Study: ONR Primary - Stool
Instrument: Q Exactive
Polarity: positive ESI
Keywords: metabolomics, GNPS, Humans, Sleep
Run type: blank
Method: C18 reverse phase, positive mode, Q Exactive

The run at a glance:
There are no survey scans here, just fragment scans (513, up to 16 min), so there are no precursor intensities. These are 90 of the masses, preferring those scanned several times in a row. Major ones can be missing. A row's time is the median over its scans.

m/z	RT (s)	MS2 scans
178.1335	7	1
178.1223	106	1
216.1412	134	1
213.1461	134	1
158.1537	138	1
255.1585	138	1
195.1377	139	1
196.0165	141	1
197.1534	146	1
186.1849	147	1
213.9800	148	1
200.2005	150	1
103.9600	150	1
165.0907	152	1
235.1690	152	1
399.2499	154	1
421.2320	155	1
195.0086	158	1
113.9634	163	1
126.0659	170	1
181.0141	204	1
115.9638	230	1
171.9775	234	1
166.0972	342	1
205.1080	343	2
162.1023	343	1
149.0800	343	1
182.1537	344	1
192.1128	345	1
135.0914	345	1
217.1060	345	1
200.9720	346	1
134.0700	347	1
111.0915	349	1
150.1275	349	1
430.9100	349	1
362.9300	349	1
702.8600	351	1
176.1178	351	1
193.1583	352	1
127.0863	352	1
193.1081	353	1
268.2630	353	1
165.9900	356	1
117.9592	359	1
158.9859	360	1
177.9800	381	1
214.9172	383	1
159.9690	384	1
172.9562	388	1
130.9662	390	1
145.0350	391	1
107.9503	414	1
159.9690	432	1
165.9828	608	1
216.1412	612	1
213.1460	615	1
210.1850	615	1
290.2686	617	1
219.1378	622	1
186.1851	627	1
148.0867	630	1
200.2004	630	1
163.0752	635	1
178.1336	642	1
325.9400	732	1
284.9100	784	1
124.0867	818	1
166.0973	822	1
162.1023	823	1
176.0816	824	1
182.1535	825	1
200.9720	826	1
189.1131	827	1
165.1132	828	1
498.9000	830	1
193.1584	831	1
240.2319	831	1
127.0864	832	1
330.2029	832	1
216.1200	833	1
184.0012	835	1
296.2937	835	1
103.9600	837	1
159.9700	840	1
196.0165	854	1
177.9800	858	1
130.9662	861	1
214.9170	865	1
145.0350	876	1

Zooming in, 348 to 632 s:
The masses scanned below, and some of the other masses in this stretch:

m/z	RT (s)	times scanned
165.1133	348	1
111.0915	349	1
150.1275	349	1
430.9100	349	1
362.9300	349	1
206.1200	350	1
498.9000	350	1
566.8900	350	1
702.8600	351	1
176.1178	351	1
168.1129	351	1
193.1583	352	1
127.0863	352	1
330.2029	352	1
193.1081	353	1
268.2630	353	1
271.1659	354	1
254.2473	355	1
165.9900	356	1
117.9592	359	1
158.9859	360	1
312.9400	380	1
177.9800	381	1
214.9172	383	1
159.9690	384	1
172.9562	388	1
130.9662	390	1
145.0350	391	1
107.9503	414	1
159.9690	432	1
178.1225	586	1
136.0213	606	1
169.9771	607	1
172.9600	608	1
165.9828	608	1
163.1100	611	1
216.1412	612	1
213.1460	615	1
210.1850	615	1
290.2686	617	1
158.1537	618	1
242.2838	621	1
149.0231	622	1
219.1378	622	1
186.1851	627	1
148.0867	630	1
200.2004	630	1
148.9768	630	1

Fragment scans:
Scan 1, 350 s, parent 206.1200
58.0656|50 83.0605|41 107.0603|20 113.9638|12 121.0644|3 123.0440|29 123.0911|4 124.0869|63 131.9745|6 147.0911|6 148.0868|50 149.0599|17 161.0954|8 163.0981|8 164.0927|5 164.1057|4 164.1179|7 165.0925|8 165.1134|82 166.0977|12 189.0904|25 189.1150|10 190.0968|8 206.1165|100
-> Formula: undetermined. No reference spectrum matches.

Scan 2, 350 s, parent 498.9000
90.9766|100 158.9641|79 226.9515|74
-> Likely salt cluster ion.

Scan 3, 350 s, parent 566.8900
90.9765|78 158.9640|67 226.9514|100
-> Likely salt cluster ion.

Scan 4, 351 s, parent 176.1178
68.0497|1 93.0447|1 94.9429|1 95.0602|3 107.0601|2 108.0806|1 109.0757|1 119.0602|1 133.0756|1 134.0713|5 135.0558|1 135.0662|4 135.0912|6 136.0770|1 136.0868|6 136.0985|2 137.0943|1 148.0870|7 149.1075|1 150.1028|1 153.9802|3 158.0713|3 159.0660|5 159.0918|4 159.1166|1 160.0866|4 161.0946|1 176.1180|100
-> Ion formula C10H14N3+; adduct and structure open.
Peak formulas, by exact mass: 68.0497 = C4H6N+; 93.0447 = C5H5N2+ (C5H9N lost); 95.0602 = C5H7N2+ (C5H7N lost); 107.0601 = C6H7N2+ (C4H7N lost); 108.0806 = C7H10N+ (C3H4N2 lost); 109.0757 = C6H9N2+ (C4H5N lost); 119.0602 = C7H7N2+ (C3H7N lost); 133.0756 = C8H9N2+ (C2H5N lost); 134.0713 = C7H8N3+ (C3H6 lost); 135.0912 = C8H11N2+ (C2H3N lost); 136.0868 = C7H10N3+ (C3H4 lost); 136.0985 = C8H12N2+•; 137.0943 = C7H11N3+•; 148.0870 = C8H10N3+ (C2H4 lost); 149.1075 = C9H13N2+ (HCN lost); 150.1028 = C8H12N3+ (C2H2 lost); 159.0918 = C10H11N2+ (NH3 lost); 160.0866 = C9H10N3+ (CH4 lost); 176.1180 = C10H14N3+ (precursor)

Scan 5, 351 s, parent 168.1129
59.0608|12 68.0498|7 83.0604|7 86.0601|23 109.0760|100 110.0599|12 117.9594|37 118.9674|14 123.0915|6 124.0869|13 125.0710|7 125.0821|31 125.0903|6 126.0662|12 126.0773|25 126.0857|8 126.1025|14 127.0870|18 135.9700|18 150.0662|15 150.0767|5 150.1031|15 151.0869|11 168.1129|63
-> Likely formula C8H13N3O ([M+H]+, ion C8H14N3O+).
Peak formulas, by exact mass: 59.0608 = C2H7N2+; 68.0498 = C4H6N+; 83.0604 = C4H7N2+ (C4H7NO lost); 86.0601 = C4H8NO+ (C4H6N2 lost); 109.0760 = C6H9N2+ (C2H5NO lost); 110.0599 = C6H8NO+ (C2H6N2 lost); 123.0915 = C7H11N2+ (CH3NO lost); 124.0869 = C6H10N3+ (C2H4O lost); 125.0710 = C6H9N2O+ (C2H5N lost); 126.0662 = C5H8N3O+ (C3H6 lost); 126.1025 = C6H12N3+ (C2H2O lost); 127.0870 = C6H11N2O+ (C2H3N lost); 150.1031 = C8H12N3+ (H2O lost); 151.0869 = C8H11N2O+ (NH3 lost); 168.1129 = C8H14N3O+ (precursor)

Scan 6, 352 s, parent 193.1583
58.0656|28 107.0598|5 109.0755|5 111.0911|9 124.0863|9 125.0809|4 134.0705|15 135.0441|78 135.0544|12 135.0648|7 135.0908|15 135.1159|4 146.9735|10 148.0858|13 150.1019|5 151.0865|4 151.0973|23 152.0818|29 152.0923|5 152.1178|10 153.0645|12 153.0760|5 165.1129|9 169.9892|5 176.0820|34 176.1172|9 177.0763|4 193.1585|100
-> Best ion formula, uncertain: C13H21O+. This ion alone may not settle the call. Some main peaks are unassigned, so the spectrum may be mixed.

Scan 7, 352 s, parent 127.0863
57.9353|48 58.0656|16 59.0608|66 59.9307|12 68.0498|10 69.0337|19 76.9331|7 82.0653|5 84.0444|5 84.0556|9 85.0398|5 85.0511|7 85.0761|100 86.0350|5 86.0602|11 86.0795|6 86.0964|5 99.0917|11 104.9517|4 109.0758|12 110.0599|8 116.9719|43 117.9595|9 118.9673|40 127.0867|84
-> Likely formula C6H10N2O ([M+H]+, ion C6H11N2O+).
Peak formulas, by exact mass: 58.0656 = C3H8N+ (C3H3NO lost); 59.0608 = C2H7N2+ (C4H4O lost); 68.0498 = C4H6N+ (C2H5NO lost); 69.0337 = C4H5O+ (C2H6N2 lost); 82.0653 = C5H8N+ (CH3NO lost); 84.0444 = C4H6NO+ (C2H5N lost); 85.0398 = C3H5N2O+ (C3H6 lost); 85.0761 = C4H9N2+ (C2H2O lost); 86.0602 = C4H8NO+ (C2H3N lost); 99.0917 = C5H11N2+ (CO lost); 109.0758 = C6H9N2+ (H2O lost); 110.0599 = C6H8NO+ (NH3 lost); 127.0867 = C6H11N2O+ (precursor)
Possible structures for C6H10N2O [M+H]+ (probability): 13% 2,4-dimethyl-4,5-dihydro-1H-pyrimidin-6-one, CC1=NC(C)CC(=O)N1; 6% 2-methyl-1,4,5,6-tetrahydro-1,3-diazepin-7-one, CC1=NCCCC(=O)N1; 81% none of these

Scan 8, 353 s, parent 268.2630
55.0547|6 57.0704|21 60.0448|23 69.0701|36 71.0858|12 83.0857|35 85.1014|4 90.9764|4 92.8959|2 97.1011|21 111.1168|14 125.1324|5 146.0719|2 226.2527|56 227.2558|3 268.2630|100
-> Best ion formula, uncertain: C17H34NO+.
Peak formulas, by exact mass: 55.0547 = C4H7+; 57.0704 = C4H9+; 60.0448 = C2H6NO+; 69.0701 = C5H9+; 71.0858 = C5H11+; 83.0857 = C6H11+; 85.1014 = C6H13+; 97.1011 = C7H13+; 111.1168 = C8H15+; 125.1324 = C9H17+; 226.2527 = C15H32N+ (C2H2O lost); 268.2630 = C17H34NO+ (precursor)

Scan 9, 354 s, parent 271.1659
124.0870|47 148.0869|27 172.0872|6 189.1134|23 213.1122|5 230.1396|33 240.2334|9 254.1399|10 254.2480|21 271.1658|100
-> Ion formula C14H19N6+; adduct and structure open. This ion alone may not settle the call.
Peak formulas, by exact mass: 124.0870 = C6H10N3+; 148.0869 = C8H10N3+; 172.0872 = C10H10N3+ (C4H9N3 lost); 189.1134 = C10H13N4+ (C4H6N2 lost); 230.1396 = C12H16N5+ (C2H3N lost); 254.1399 = C14H16N5+ (NH3 lost); 271.1658 = C14H19N6+ (precursor)

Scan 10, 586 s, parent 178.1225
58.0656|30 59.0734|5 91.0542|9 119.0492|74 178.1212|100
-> Ion formula C11H16NO+; adduct and structure open. Likely class: Benzene and substituted derivatives.
Peak formulas, by exact mass: 58.0656 = C3H8N+; 91.0542 = C7H7+ (C4H9NO lost); 119.0492 = C8H7O+ (C3H9N lost); 178.1212 = C11H16NO+ (precursor)
Possible structures for C11H16NO [M]+ (probability): 18% (3-formylphenyl)methyl-trimethylazanium, C[N+](C)(C)Cc1cccc(C=O)c1; 18% (2-formylphenyl)methyl-trimethylazanium, C[N+](C)(C)Cc1ccccc1C=O; 16% trimethyl(phenacyl)azanium, C[N+](C)(C)CC(=O)c1ccccc1; 4% (4-formylphenyl)methyl-trimethylazanium, C[N+](C)(C)Cc1ccc(C=O)cc1; 44% none of these

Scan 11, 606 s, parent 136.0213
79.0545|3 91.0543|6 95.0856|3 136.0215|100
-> Best ion formula, uncertain: C7H6NS+.

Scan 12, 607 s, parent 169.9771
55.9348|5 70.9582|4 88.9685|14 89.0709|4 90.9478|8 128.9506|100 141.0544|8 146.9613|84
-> Likely inorganic or metal-containing ion.

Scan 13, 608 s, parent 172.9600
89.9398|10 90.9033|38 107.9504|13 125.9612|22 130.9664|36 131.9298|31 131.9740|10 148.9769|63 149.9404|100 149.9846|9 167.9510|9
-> Likely inorganic or metal-containing ion.

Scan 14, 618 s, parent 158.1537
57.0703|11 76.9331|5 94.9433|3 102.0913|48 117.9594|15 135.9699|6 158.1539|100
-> Likely formula C9H19NO ([M+H]+, ion C9H20NO+).
Peak formulas, by exact mass: 57.0703 = C4H9+; 102.0913 = C5H12NO+ (C4H8 lost); 158.1539 = C9H20NO+ (precursor)

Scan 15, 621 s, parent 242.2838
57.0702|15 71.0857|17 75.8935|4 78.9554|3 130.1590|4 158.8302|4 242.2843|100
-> Ion formula C16H36N+; adduct and structure open. Likely class: Organonitrogen compounds.
Peak formulas, by exact mass: 57.0702 = C4H9+; 71.0857 = C5H11+; 130.1590 = C8H20N+; 242.2843 = C16H36N+ (precursor)

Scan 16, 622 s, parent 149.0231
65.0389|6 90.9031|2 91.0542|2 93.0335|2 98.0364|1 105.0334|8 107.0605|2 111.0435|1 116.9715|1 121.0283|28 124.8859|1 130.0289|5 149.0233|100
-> Ion formula C8H5O3+; adduct and structure open.
Peak formulas, by exact mass: 65.0389 = C5H5+ (C3O3 lost); 93.0335 = C6H5O+ (C2O2 lost); 105.0334 = C7H5O+ (CO2 lost); 121.0283 = C7H5O2+ (CO lost); 149.0233 = C8H5O3+ (precursor)

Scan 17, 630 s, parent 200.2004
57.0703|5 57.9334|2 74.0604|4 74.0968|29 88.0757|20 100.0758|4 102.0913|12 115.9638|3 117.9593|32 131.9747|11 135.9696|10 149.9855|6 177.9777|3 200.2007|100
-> Likely formula C12H25NO ([M+H]+, ion C12H26NO+).
Peak formulas, by exact mass: 57.0703 = C4H9+; 74.0604 = C3H8NO+; 74.0968 = C4H12N+; 88.0757 = C4H10NO+; 100.0758 = C5H10NO+; 102.0913 = C5H12NO+ (C7H14 lost); 200.2007 = C12H26NO+ (precursor)
Possible structures for C12H25NO [M+H]+ (probability): 9% N,N-diethyloctanamide, CCCCCCCC(=O)N(CC)CC; 7% Dodecanamide, CCCCCCCCCCCC(N)=O; 84% none of these

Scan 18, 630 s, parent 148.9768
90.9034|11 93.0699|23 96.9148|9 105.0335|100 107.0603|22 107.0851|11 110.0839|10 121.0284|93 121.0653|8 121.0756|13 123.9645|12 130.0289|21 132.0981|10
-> Likely inorganic or metal-containing ion. A better scan would help confirm this.

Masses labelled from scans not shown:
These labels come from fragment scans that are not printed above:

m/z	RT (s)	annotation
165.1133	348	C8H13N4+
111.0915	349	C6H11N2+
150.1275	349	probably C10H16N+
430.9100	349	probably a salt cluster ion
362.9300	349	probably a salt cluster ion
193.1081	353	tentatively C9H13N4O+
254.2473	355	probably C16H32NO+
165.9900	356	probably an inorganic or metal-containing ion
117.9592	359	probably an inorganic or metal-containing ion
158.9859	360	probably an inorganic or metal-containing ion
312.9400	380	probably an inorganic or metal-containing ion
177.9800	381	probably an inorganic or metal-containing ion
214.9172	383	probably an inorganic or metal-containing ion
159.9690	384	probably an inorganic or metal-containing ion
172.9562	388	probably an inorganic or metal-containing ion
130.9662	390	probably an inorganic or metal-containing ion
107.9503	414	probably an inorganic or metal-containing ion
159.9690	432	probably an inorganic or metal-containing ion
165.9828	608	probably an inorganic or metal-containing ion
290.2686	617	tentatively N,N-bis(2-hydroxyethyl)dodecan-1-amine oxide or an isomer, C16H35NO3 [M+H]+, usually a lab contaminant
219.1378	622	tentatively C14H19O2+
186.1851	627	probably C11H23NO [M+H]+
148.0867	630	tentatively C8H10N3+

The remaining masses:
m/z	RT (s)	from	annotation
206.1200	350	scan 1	unknown
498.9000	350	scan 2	probably a salt cluster ion
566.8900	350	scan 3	probably a salt cluster ion
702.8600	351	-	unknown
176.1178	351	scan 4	C10H14N3+
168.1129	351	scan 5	probably C8H13N3O [M+H]+
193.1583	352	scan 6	tentatively C13H21O+ (the spectrum may be mixed)
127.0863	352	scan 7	probably C6H10N2O [M+H]+
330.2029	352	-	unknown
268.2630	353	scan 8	tentatively C17H34NO+
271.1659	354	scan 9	probably C14H19N6+
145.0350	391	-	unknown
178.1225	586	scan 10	C11H16NO+
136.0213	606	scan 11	tentatively C7H6NS+
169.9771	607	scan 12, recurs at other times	probably an inorganic or metal-containing ion (perhaps background, or a peak's tail)
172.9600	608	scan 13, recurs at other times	probably an inorganic or metal-containing ion (perhaps background, or a peak's tail)
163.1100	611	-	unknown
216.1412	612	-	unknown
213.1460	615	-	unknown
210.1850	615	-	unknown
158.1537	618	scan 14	probably C9H19NO [M+H]+
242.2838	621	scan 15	C16H36N+
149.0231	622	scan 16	C8H5O3+
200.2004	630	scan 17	probably C12H25NO [M+H]+
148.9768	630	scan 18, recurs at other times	probably an inorganic or metal-containing ion (perhaps background, or a peak's tail)